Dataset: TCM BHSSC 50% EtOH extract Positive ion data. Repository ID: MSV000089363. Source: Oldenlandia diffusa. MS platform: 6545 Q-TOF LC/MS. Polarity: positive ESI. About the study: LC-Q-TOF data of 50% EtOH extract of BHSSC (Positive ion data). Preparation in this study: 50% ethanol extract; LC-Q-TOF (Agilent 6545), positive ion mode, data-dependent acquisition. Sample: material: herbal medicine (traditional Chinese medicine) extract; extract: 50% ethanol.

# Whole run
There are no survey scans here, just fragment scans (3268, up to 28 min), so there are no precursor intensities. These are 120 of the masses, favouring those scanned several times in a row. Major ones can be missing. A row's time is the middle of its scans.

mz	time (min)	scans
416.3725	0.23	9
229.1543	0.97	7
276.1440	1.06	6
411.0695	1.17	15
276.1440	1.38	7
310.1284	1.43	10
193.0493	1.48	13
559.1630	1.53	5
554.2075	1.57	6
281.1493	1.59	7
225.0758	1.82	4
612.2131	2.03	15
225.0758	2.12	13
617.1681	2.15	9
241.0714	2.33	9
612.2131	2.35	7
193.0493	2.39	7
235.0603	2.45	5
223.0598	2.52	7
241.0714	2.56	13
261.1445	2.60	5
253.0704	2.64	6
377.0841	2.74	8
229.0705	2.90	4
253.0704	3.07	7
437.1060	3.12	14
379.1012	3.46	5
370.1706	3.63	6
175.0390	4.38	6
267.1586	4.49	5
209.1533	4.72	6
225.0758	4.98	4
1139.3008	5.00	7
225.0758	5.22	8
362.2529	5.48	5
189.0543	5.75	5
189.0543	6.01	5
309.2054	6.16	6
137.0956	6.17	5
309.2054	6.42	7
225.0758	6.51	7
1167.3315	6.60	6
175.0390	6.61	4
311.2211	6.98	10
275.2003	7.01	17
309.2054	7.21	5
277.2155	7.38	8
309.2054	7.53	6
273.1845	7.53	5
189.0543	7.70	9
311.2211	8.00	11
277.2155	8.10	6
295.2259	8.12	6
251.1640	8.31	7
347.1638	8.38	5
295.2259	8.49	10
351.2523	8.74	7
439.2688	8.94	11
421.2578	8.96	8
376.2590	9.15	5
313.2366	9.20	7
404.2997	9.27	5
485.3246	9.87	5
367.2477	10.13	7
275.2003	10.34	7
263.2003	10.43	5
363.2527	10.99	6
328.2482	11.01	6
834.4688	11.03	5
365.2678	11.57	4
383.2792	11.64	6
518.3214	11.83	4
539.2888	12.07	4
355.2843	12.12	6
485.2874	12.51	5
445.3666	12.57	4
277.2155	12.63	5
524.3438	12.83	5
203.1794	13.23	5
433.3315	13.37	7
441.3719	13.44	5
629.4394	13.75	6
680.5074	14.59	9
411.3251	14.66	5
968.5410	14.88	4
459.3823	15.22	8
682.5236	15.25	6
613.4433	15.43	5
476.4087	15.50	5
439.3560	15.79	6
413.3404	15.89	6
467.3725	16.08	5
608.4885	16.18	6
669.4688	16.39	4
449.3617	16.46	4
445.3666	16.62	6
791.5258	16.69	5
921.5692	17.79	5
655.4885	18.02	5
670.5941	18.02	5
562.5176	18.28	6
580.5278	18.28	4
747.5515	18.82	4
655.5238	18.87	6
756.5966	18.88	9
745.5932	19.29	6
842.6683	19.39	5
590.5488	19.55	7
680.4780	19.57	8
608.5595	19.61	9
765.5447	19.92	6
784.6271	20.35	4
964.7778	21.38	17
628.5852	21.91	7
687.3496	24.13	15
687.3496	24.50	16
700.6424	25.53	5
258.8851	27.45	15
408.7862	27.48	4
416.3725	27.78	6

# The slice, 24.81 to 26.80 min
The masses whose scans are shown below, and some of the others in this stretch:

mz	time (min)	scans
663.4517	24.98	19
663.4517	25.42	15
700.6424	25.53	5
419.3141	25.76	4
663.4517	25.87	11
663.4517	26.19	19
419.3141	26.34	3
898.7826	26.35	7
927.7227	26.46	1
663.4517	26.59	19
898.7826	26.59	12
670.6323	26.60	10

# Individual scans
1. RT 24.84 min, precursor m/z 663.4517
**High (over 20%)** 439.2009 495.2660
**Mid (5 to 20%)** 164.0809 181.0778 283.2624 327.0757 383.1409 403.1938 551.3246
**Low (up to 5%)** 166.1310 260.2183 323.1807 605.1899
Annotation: Composition C42H64O4P+; not identified further. A better scan would help confirm this.

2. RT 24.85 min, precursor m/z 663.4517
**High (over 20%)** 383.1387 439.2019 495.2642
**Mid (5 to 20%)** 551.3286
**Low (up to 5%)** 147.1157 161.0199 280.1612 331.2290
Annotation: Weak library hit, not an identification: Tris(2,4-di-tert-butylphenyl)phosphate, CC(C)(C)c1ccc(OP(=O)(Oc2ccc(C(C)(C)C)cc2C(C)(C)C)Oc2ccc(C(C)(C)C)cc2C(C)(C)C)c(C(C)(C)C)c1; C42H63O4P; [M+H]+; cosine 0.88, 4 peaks.

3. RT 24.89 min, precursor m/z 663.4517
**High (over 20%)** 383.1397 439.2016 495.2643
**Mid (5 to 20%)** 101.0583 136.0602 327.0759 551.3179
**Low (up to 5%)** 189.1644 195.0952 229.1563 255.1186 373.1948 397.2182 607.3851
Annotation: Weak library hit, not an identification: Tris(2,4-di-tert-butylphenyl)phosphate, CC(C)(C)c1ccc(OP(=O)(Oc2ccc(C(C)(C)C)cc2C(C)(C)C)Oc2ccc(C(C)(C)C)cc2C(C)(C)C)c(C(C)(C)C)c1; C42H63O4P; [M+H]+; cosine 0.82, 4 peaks.

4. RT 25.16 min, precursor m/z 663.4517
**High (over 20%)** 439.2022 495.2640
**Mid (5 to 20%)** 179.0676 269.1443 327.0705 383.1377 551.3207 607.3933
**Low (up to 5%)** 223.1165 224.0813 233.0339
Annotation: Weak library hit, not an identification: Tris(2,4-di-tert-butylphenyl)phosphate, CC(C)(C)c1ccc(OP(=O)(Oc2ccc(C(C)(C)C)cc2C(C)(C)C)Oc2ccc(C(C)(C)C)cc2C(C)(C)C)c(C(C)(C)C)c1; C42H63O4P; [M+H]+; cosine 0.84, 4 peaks.

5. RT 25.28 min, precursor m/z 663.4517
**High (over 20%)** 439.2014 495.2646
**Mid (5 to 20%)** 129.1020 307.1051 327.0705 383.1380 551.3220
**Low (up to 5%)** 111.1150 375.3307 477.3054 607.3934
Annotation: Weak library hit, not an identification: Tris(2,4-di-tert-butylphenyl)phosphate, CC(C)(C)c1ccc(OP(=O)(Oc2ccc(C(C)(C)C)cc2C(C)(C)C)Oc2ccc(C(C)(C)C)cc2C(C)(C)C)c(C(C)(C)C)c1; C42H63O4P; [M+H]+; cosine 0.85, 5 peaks. Low-mass fragments fit 129.1020 C6H13N2O+.

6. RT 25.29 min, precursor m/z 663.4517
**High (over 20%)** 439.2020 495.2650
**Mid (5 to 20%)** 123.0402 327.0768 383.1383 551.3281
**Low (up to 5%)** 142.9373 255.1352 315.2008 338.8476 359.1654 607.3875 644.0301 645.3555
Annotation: [M+H]+ of C42H63O4P; probably Tris(2,4-di-tert-butylphenyl)phosphate, CC(C)(C)c1ccc(OP(=O)(Oc2ccc(C(C)(C)C)cc2C(C)(C)C)Oc2ccc(C(C)(C)C)cc2C(C)(C)C)c(C(C)(C)C)c1 or a near isomer.
Assigned peaks:
- m/z 495.2650 C30H40O4P+ (loss of C12H24)
- m/z 439.2020 C26H32O4P+
- m/z 383.1383 C22H24O4P+
- m/z 327.0768 C18H16O4P+
Possible structures for C42H63O4P [M+H]+ (probability):
- Tris(2,4-di-tert-butylphenyl)phosphate, CC(C)(C)c1ccc(OP(=O)(Oc2ccc(C(C)(C)C)cc2C(C)(C)C)Oc2ccc(C(C)(C)C)cc2C(C)(C)C)c(C(C)(C)C)c1: 38%
- tris(3,5-ditert-butylphenyl) phosphate, CC(C)(C)c1cc(OP(=O)(Oc2cc(C(C)(C)C)cc(C(C)(C)C)c2)Oc2cc(C(C)(C)C)cc(C(C)(C)C)c2)cc(C(C)(C)C)c1: 4%
- none of these: 58%

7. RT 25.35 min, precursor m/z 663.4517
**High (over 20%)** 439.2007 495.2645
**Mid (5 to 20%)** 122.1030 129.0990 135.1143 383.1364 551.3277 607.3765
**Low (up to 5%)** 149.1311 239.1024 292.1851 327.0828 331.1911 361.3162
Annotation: [M+H]+ of C42H63O4P, probably Tris(2,4-di-tert-butylphenyl)phosphate, CC(C)(C)c1ccc(OP(=O)(Oc2ccc(C(C)(C)C)cc2C(C)(C)C)Oc2ccc(C(C)(C)C)cc2C(C)(C)C)c(C(C)(C)C)c1. A better scan would help confirm this.
Assigned peaks:
- m/z 551.3277 C34H48O4P+ (loss of C8H16)
- m/z 495.2645 C30H40O4P+ (loss of C12H24)
- m/z 439.2007 C26H32O4P+
- m/z 149.1311 C11H17+
Possible structures for C42H63O4P [M+H]+ (probability):
- Tris(2,4-di-tert-butylphenyl)phosphate, CC(C)(C)c1ccc(OP(=O)(Oc2ccc(C(C)(C)C)cc2C(C)(C)C)Oc2ccc(C(C)(C)C)cc2C(C)(C)C)c(C(C)(C)C)c1: 74%
- tris(3,5-ditert-butylphenyl) phosphate, CC(C)(C)c1cc(OP(=O)(Oc2cc(C(C)(C)C)cc(C(C)(C)C)c2)Oc2cc(C(C)(C)C)cc(C(C)(C)C)c2)cc(C(C)(C)C)c1: 4%
- none of these: 22%

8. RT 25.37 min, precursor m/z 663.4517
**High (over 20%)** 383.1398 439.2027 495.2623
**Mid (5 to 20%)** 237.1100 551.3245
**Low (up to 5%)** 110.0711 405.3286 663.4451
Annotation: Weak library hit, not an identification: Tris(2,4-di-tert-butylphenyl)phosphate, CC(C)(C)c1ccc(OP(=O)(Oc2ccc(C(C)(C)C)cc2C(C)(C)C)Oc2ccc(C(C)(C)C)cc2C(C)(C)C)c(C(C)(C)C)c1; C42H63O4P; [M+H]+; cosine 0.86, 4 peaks.

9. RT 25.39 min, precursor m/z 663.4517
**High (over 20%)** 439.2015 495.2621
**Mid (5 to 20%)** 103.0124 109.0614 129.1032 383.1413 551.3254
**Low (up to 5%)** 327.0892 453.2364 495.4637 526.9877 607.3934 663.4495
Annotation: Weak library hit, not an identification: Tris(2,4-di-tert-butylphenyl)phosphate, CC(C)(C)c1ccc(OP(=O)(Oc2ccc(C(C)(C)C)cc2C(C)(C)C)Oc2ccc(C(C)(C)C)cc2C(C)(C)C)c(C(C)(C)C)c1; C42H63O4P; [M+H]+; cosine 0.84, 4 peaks.

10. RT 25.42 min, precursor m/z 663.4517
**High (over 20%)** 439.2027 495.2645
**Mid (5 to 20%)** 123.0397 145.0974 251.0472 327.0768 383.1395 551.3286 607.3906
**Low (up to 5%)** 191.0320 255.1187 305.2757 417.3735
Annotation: [M+H]+ of C42H63O4P; probably Tris(2,4-di-tert-butylphenyl)phosphate, CC(C)(C)c1ccc(OP(=O)(Oc2ccc(C(C)(C)C)cc2C(C)(C)C)Oc2ccc(C(C)(C)C)cc2C(C)(C)C)c(C(C)(C)C)c1 or a near isomer.
Assigned peaks:
- m/z 495.2645 C30H40O4P+ (loss of C12H24)
- m/z 439.2027 C26H32O4P+
- m/z 383.1395 C22H24O4P+
- m/z 327.0768 C18H16O4P+
Possible structures for C42H63O4P [M+H]+ (probability):
- Tris(2,4-di-tert-butylphenyl)phosphate, CC(C)(C)c1ccc(OP(=O)(Oc2ccc(C(C)(C)C)cc2C(C)(C)C)Oc2ccc(C(C)(C)C)cc2C(C)(C)C)c(C(C)(C)C)c1: 29%
- tris(3,5-ditert-butylphenyl) phosphate, CC(C)(C)c1cc(OP(=O)(Oc2cc(C(C)(C)C)cc(C(C)(C)C)c2)Oc2cc(C(C)(C)C)cc(C(C)(C)C)c2)cc(C(C)(C)C)c1: 5%
- tris[2-(2,4,4-trimethylpentan-2-yl)phenyl] phosphate, CC(C)(C)CC(C)(C)c1ccccc1OP(=O)(Oc1ccccc1C(C)(C)CC(C)(C)C)Oc1ccccc1C(C)(C)CC(C)(C)C: 5%
- none of these: 61%

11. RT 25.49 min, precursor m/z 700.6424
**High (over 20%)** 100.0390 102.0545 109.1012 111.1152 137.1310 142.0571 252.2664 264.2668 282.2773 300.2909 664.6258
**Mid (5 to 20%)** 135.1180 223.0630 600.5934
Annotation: Tentative composition C42H86NO6+.
Assigned peaks:
- m/z 282.2773 C18H36NO+
- m/z 264.2668 C18H34N+
- m/z 252.2664 C17H34N+
- m/z 137.1310 C10H17+
- m/z 109.1012 C8H13+
- m/z 102.0545 C4H8NO2+
- m/z 100.0390 C4H6NO2+

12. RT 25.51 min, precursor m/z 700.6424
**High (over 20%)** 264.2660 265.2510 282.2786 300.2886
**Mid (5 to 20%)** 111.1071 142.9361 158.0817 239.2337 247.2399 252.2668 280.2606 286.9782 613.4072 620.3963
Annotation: Likely formula C42H85NO6 ([M+H]+, ion C42H86NO6+).
Assigned peaks:
- m/z 300.2886 C18H38NO2+
- m/z 282.2786 C18H36NO+
- m/z 265.2510 C18H33O+
- m/z 252.2668 C17H34N+
- m/z 247.2399 C18H31+

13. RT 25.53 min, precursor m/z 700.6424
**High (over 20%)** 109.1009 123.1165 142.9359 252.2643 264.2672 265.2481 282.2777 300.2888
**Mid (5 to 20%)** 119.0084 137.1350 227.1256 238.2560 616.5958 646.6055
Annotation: Tentative composition C42H86NO6+.
Assigned peaks:
- m/z 300.2888 C18H38NO2+
- m/z 282.2777 C18H36NO+
- m/z 264.2672 C18H34N+
- m/z 123.1165 C9H15+
- m/z 109.1009 C8H13+

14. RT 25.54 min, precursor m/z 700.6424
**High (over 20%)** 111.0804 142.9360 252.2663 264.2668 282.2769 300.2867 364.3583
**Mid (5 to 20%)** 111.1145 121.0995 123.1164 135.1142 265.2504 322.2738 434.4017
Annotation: Likely formula C42H85NO6 ([M+H]+, ion C42H86NO6+).
Assigned peaks:
- m/z 282.2769 C18H36NO+
- m/z 265.2504 C18H33O+
- m/z 264.2668 C18H34N+
- m/z 123.1164 C9H15+
- m/z 111.0804 C7H11O+

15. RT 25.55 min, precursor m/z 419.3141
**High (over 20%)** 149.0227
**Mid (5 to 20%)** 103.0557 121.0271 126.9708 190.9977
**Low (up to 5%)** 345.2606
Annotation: [M+H]+ of C26H42O4; a weak lead is Diisononyl phthalate, CC(C)CCCCCCOC(=O)c1ccccc1C(=O)OCCCCCCC(C)C or something close to it. Likely class: Benzene and substituted derivatives.
Assigned peaks:
- m/z 149.0227 C8H5O3+
- m/z 121.0271 C7H5O2+
Possible structures for C26H42O4 [M+H]+ (probability):
- Diisononyl phthalate, CC(C)CCCCCCOC(=O)c1ccccc1C(=O)OCCCCCCC(C)C: 29%
- Dinonyl phthalate, CCCCCCCCCOC(=O)c1ccccc1C(=O)OCCCCCCCCC: 10%
- Octyl decyl phthalate, CCCCCCCCCCOC(=O)c1ccccc1C(=O)OCCCCCCCC: 7%
- 2-O-(5-methylhexyl) 1-O-undecyl benzene-1,2-dicarboxylate, CCCCCCCCCCCOC(=O)c1ccccc1C(=O)OCCCCC(C)C: 4%
- none of these: 50%

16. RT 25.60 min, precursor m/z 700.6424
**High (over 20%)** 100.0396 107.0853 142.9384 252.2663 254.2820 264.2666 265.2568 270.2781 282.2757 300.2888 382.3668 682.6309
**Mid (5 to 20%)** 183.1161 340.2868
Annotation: Likely formula C42H85NO6 ([M+H]+, ion C42H86NO6+).
Assigned peaks:
- m/z 682.6309 C42H84NO5+ (loss of H2O)
- m/z 382.3668 C24H48NO2+
- m/z 300.2888 C18H38NO2+
- m/z 270.2781 C17H36NO+
- m/z 264.2666 C18H34N+
- m/z 254.2820 C17H36N+
- m/z 252.2663 C17H34N+
- m/z 183.1161 C14H15+
- m/z 107.0853 C8H11+
- m/z 100.0396 C4H6NO2+

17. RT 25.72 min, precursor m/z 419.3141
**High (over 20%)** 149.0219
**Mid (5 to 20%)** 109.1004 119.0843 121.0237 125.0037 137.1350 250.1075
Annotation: [M+H]+ of C26H42O4; a weak lead is Diisononyl phthalate, CC(C)CCCCCCOC(=O)c1ccccc1C(=O)OCCCCCCC(C)C or something close to it. A better scan would help confirm this.
Assigned peaks:
- m/z 149.0219 C8H5O3+
- m/z 119.0843 C9H11+
- m/z 109.1004 C8H13+
Possible structures for C26H42O4 [M+H]+ (probability):
- Diisononyl phthalate, CC(C)CCCCCCOC(=O)c1ccccc1C(=O)OCCCCCCC(C)C: 23%
- Dinonyl phthalate, CCCCCCCCCOC(=O)c1ccccc1C(=O)OCCCCCCCCC: 8%
- Octyl decyl phthalate, CCCCCCCCCCOC(=O)c1ccccc1C(=O)OCCCCCCCC: 5%
- 2-O-(5-methylhexyl) 1-O-undecyl benzene-1,2-dicarboxylate, CCCCCCCCCCCOC(=O)c1ccccc1C(=O)OCCCCC(C)C: 3%
- none of these: 61%

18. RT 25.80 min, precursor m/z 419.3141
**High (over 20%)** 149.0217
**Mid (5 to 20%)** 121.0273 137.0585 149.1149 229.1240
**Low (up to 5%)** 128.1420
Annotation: [M+H]+ of C26H42O4; a weak lead is Diisononyl phthalate, CC(C)CCCCCCOC(=O)c1ccccc1C(=O)OCCCCCCC(C)C or something close to it. A better scan would help confirm this.
Assigned peaks:
- m/z 149.0217 C8H5O3+
- m/z 137.0585 C8H9O2+
- m/z 121.0273 C7H5O2+
Possible structures for C26H42O4 [M+H]+ (probability):
- Diisononyl phthalate, CC(C)CCCCCCOC(=O)c1ccccc1C(=O)OCCCCCCC(C)C: 23%
- Dinonyl phthalate, CCCCCCCCCOC(=O)c1ccccc1C(=O)OCCCCCCCCC: 8%
- Octyl decyl phthalate, CCCCCCCCCCOC(=O)c1ccccc1C(=O)OCCCCCCCC: 5%
- 2-O-(5-methylhexyl) 1-O-undecyl benzene-1,2-dicarboxylate, CCCCCCCCCCCOC(=O)c1ccccc1C(=O)OCCCCC(C)C: 3%
- none of these: 61%

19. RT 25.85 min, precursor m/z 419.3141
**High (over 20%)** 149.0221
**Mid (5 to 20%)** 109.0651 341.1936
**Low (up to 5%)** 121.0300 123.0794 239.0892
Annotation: [M+H]+ of C26H42O4; probably Diisononyl phthalate, CC(C)CCCCCCOC(=O)c1ccccc1C(=O)OCCCCCCC(C)C or a near isomer. Likely class: Benzene and substituted derivatives.
Assigned peaks:
- m/z 149.0221 C8H5O3+
- m/z 123.0794 C8H11O+
- m/z 109.0651 C7H9O+
Possible structures for C26H42O4 [M+H]+ (probability):
- Diisononyl phthalate, CC(C)CCCCCCOC(=O)c1ccccc1C(=O)OCCCCCCC(C)C: 29%
- Dinonyl phthalate, CCCCCCCCCOC(=O)c1ccccc1C(=O)OCCCCCCCCC: 10%
- Octyl decyl phthalate, CCCCCCCCCCOC(=O)c1ccccc1C(=O)OCCCCCCCC: 7%
- 2-O-(5-methylhexyl) 1-O-undecyl benzene-1,2-dicarboxylate, CCCCCCCCCCCOC(=O)c1ccccc1C(=O)OCCCCC(C)C: 4%
- none of these: 50%

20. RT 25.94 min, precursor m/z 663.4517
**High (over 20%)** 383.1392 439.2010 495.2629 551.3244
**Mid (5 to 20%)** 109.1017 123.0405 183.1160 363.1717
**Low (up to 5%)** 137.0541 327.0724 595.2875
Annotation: [M+H]+ of C42H63O4P; probably Tris(2,4-di-tert-butylphenyl)phosphate, CC(C)(C)c1ccc(OP(=O)(Oc2ccc(C(C)(C)C)cc2C(C)(C)C)Oc2ccc(C(C)(C)C)cc2C(C)(C)C)c(C(C)(C)C)c1 or a near isomer.
Assigned peaks:
- m/z 551.3244 C34H48O4P+ (loss of C8H16)
- m/z 495.2629 C30H40O4P+ (loss of C12H24)
- m/z 439.2010 C26H32O4P+
- m/z 383.1392 C22H24O4P+
- m/z 363.1717 C27H23O+
- m/z 183.1160 C14H15+
Possible structures for C42H63O4P [M+H]+ (probability):
- Tris(2,4-di-tert-butylphenyl)phosphate, CC(C)(C)c1ccc(OP(=O)(Oc2ccc(C(C)(C)C)cc2C(C)(C)C)Oc2ccc(C(C)(C)C)cc2C(C)(C)C)c(C(C)(C)C)c1: 29%
- tris(3,5-ditert-butylphenyl) phosphate, CC(C)(C)c1cc(OP(=O)(Oc2cc(C(C)(C)C)cc(C(C)(C)C)c2)Oc2cc(C(C)(C)C)cc(C(C)(C)C)c2)cc(C(C)(C)C)c1: 5%
- tris[2-(2,4,4-trimethylpentan-2-yl)phenyl] phosphate, CC(C)(C)CC(C)(C)c1ccccc1OP(=O)(Oc1ccccc1C(C)(C)CC(C)(C)C)Oc1ccccc1C(C)(C)CC(C)(C)C: 5%
- none of these: 61%

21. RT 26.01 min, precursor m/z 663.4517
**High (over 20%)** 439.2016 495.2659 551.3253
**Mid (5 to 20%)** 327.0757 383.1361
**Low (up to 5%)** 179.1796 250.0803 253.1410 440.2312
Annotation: Composition C42H64O4P+; not identified further. A better scan would help confirm this.

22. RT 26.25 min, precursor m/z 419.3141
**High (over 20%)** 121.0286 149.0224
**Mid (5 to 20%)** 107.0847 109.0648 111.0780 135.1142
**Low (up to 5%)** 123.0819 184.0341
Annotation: [M+H]+ of C26H42O4; probably Diisononyl phthalate, CC(C)CCCCCCOC(=O)c1ccccc1C(=O)OCCCCCCC(C)C or a near isomer.
Assigned peaks:
- m/z 149.0224 C8H5O3+
- m/z 121.0286 C7H5O2+
- m/z 109.0648 C7H9O+
- m/z 107.0847 C8H11+
Possible structures for C26H42O4 [M+H]+ (probability):
- Diisononyl phthalate, CC(C)CCCCCCOC(=O)c1ccccc1C(=O)OCCCCCCC(C)C: 29%
- Dinonyl phthalate, CCCCCCCCCOC(=O)c1ccccc1C(=O)OCCCCCCCCC: 8%
- Octyl decyl phthalate, CCCCCCCCCCOC(=O)c1ccccc1C(=O)OCCCCCCCC: 6%
- 2-O-(5-methylhexyl) 1-O-undecyl benzene-1,2-dicarboxylate, CCCCCCCCCCCOC(=O)c1ccccc1C(=O)OCCCCC(C)C: 4%
- bis(2,6-dimethylheptan-2-yl) benzene-1,2-dicarboxylate, CC(C)CCCC(C)(C)OC(=O)c1ccccc1C(=O)OC(C)(C)CCCC(C)C: 3%
- none of these: 50%

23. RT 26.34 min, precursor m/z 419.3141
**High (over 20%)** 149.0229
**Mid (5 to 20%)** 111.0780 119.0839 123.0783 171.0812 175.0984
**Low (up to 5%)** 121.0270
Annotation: Likely formula C26H42O4 ([M+H]+, ion C26H43O4+).
Assigned peaks:
- m/z 149.0229 C8H5O3+
- m/z 121.0270 C7H5O2+
Possible structures for C26H42O4 [M+H]+ (probability):
- Diisononyl phthalate, CC(C)CCCCCCOC(=O)c1ccccc1C(=O)OCCCCCCC(C)C: 26%
- Dinonyl phthalate, CCCCCCCCCOC(=O)c1ccccc1C(=O)OCCCCCCCCC: 8%
- Octyl decyl phthalate, CCCCCCCCCCOC(=O)c1ccccc1C(=O)OCCCCCCCC: 6%
- 2-O-(5-methylhexyl) 1-O-undecyl benzene-1,2-dicarboxylate, CCCCCCCCCCCOC(=O)c1ccccc1C(=O)OCCCCC(C)C: 3%
- none of these: 57%

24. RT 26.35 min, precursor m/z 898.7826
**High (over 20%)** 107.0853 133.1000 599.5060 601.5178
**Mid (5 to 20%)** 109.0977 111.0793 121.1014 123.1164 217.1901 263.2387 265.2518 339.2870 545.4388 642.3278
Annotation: Tentative composition C57H104NO6+.
Assigned peaks:
- m/z 601.5178 C39H69O4+
- m/z 339.2870 C21H39O3+
- m/z 265.2518 C18H33O+
- m/z 123.1164 C9H15+
- m/z 111.0793 C7H11O+
- m/z 107.0853 C8H11+

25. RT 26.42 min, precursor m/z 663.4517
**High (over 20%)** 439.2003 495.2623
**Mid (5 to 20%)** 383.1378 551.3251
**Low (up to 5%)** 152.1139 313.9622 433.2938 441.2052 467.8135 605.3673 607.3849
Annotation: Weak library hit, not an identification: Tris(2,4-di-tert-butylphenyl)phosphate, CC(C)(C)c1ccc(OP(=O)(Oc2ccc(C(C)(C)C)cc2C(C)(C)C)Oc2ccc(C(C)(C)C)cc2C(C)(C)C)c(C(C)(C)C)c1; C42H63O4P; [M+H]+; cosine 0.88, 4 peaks. Candidate ion formulas, none certain: C44H59N2O3+, score 0.11.

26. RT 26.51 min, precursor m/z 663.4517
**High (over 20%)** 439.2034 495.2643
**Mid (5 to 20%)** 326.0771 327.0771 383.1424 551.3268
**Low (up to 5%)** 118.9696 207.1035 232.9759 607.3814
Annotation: Tentative composition C42H64O4P+. The call may need more than this one scan.
Assigned peaks:
- m/z 551.3268 C34H48O4P+ (loss of C8H16)
- m/z 495.2643 C30H40O4P+ (loss of C12H24)
- m/z 327.0771 C18H16O4P+
Possible structures for C42H63O4P [M+H]+ (probability):
- Tris(2,4-di-tert-butylphenyl)phosphate, CC(C)(C)c1ccc(OP(=O)(Oc2ccc(C(C)(C)C)cc2C(C)(C)C)Oc2ccc(C(C)(C)C)cc2C(C)(C)C)c(C(C)(C)C)c1: 13%
- tris[4-(2,4,4-trimethylpentan-2-yl)phenyl] phosphate, CC(C)(C)CC(C)(C)c1ccc(OP(=O)(Oc2ccc(C(C)(C)CC(C)(C)C)cc2)Oc2ccc(C(C)(C)CC(C)(C)C)cc2)cc1: 4%
- tris(4-octylphenyl) phosphate, CCCCCCCCc1ccc(OP(=O)(Oc2ccc(CCCCCCCC)cc2)Oc2ccc(CCCCCCCC)cc2)cc1: 3%
- tris(3,5-ditert-butylphenyl) phosphate, CC(C)(C)c1cc(OP(=O)(Oc2cc(C(C)(C)C)cc(C(C)(C)C)c2)Oc2cc(C(C)(C)C)cc(C(C)(C)C)c2)cc(C(C)(C)C)c1: 3%
- tris(3,4-ditert-butylphenyl) phosphate, CC(C)(C)c1ccc(OP(=O)(Oc2ccc(C(C)(C)C)c(C(C)(C)C)c2)Oc2ccc(C(C)(C)C)c(C(C)(C)C)c2)cc1C(C)(C)C: 3%
- none of these: 74%

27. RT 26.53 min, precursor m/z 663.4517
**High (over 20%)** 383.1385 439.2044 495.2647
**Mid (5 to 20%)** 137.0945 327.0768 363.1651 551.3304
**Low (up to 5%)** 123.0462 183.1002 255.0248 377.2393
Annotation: Tentative composition C42H64O4P+. The call may need more than this one scan.
Assigned peaks:
- m/z 495.2647 C30H40O4P+ (loss of C12H24)
- m/z 383.1385 C22H24O4P+
- m/z 327.0768 C18H16O4P+
- m/z 137.0945 C9H13O+
Possible structures for C42H63O4P [M+H]+ (probability):
- Tris(2,4-di-tert-butylphenyl)phosphate, CC(C)(C)c1ccc(OP(=O)(Oc2ccc(C(C)(C)C)cc2C(C)(C)C)Oc2ccc(C(C)(C)C)cc2C(C)(C)C)c(C(C)(C)C)c1: 52%
- none of these: 48%

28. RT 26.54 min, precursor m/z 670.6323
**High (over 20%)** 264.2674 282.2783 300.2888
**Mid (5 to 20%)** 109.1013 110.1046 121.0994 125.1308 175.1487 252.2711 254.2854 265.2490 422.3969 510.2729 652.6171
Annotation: Tentatively the lipid Cer 41:0;O4 (C41H83NO5, [M+H]+). The call may need more than this one scan.
Assigned peaks:
- m/z 300.2888 C18H38NO2+
- m/z 282.2783 C18H36NO+
- m/z 264.2674 C18H34N+
- m/z 109.1013 C8H13+

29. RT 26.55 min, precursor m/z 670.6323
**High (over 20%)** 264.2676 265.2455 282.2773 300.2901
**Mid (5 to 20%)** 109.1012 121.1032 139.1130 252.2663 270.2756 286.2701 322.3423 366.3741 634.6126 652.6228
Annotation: Tentatively the lipid Cer 41:0;O4 (C41H83NO5, [M+H]+). The call may need more than this one scan.
Assigned peaks:
- m/z 652.6228 C41H82NO4+ (loss of H2O)
- m/z 282.2773 C18H36NO+
- m/z 264.2676 C18H34N+
- m/z 109.1012 C8H13+

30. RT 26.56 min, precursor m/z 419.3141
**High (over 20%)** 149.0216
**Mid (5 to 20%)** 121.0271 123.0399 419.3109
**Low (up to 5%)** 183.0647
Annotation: [M+H]+ of C26H42O4; a weak lead is Diisononyl phthalate, CC(C)CCCCCCOC(=O)c1ccccc1C(=O)OCCCCCCC(C)C or something close to it.
Assigned peaks:
- m/z 419.3109 precursor
- m/z 149.0216 C8H5O3+
- m/z 121.0271 C7H5O2+
Possible structures for C26H42O4 [M+H]+ (probability):
- Diisononyl phthalate, CC(C)CCCCCCOC(=O)c1ccccc1C(=O)OCCCCCCC(C)C: 26%
- Dinonyl phthalate, CCCCCCCCCOC(=O)c1ccccc1C(=O)OCCCCCCCCC: 7%
- 2-O-(5-methylhexyl) 1-O-undecyl benzene-1,2-dicarboxylate, CCCCCCCCCCCOC(=O)c1ccccc1C(=O)OCCCCC(C)C: 7%
- 2-O-(3-methylbutyl) 1-O-tridecyl benzene-1,2-dicarboxylate, CCCCCCCCCCCCCOC(=O)c1ccccc1C(=O)OCCC(C)C: 5%
- 1-O-heptyl 2-O-(9-methyldecyl) benzene-1,2-dicarboxylate, CCCCCCCOC(=O)c1ccccc1C(=O)OCCCCCCCCC(C)C: 5%
- none of these: 50%

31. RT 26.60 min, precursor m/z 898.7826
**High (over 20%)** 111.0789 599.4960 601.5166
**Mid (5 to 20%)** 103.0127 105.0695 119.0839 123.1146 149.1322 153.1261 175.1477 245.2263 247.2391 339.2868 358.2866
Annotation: Tentative composition C57H104NO6+.
Assigned peaks:
- m/z 601.5166 C39H69O4+
- m/z 339.2868 C21H39O3+
- m/z 175.1477 C13H19+
- m/z 153.1261 C10H17O+
- m/z 149.1322 C11H17+
- m/z 111.0789 C7H11O+
- m/z 105.0695 C8H9+

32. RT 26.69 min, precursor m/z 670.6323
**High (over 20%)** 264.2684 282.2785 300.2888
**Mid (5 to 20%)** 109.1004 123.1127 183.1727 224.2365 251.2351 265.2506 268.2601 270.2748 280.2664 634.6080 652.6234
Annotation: Likely formula C41H83NO5 ([M+H]+, ion C41H84NO5+).
Assigned peaks:
- m/z 634.6080 C41H80NO3+ (loss of 2 H2O)
- m/z 300.2888 C18H38NO2+
- m/z 282.2785 C18H36NO+
- m/z 265.2506 C18H33O+
- m/z 251.2351 C17H31O+
- m/z 224.2365 C15H30N+
- m/z 183.1727 C12H23O+
- m/z 109.1004 C8H13+

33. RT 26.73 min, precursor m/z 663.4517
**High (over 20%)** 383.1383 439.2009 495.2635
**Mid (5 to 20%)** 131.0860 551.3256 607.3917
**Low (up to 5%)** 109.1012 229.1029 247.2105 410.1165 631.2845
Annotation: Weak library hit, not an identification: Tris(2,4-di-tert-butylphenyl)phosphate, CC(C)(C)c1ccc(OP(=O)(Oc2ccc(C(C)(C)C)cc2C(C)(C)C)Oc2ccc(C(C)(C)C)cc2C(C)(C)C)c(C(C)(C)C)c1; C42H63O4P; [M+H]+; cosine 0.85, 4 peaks.

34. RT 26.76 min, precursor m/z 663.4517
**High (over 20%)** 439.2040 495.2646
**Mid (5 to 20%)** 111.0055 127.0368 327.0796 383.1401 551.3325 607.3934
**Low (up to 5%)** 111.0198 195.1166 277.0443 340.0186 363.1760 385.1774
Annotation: Tentative composition C42H64O4P+. The call may need more than this one scan.
Assigned peaks:
- m/z 495.2646 C30H40O4P+ (loss of C12H24)
- m/z 383.1401 C22H24O4P+
Possible structures for C42H63O4P [M+H]+ (probability):
- Tris(2,4-di-tert-butylphenyl)phosphate, CC(C)(C)c1ccc(OP(=O)(Oc2ccc(C(C)(C)C)cc2C(C)(C)C)Oc2ccc(C(C)(C)C)cc2C(C)(C)C)c(C(C)(C)C)c1: 52%
- none of these: 48%

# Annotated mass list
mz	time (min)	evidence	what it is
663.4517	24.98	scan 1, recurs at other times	probably C42H64O4P+ (perhaps background, or a peak's tail)
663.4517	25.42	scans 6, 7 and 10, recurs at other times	likely Tris(2,4-di-tert-butylphenyl)phosphate or an isomer, C42H63O4P [M+H]+, usually a lab contaminant (perhaps background, or a peak's tail)
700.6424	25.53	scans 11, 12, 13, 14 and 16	probably C42H85NO6 [M+H]+
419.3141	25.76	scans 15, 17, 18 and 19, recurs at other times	likely Diisononyl phthalate or an isomer, C26H42O4 [M+H]+, usually a lab contaminant (perhaps background, or a peak's tail)
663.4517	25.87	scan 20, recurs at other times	likely Tris(2,4-di-tert-butylphenyl)phosphate or an isomer, C42H63O4P [M+H]+, usually a lab contaminant (perhaps background, or a peak's tail)
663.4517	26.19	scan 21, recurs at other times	probably C42H64O4P+ (perhaps background, or a peak's tail)
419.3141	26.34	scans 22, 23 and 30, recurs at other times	likely Diisononyl phthalate or an isomer, C26H42O4 [M+H]+, usually a lab contaminant (perhaps background, or a peak's tail)
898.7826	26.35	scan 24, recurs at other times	tentatively C57H104NO6+ (perhaps background, or a peak's tail)
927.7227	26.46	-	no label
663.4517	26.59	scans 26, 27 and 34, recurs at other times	tentatively C42H64O4P+ (perhaps background, or a peak's tail)
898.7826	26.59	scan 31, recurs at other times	tentatively C57H104NO6+ (perhaps background, or a peak's tail)
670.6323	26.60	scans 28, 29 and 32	tentatively Cer 41:0;O4, C41H83NO5 [M+H]+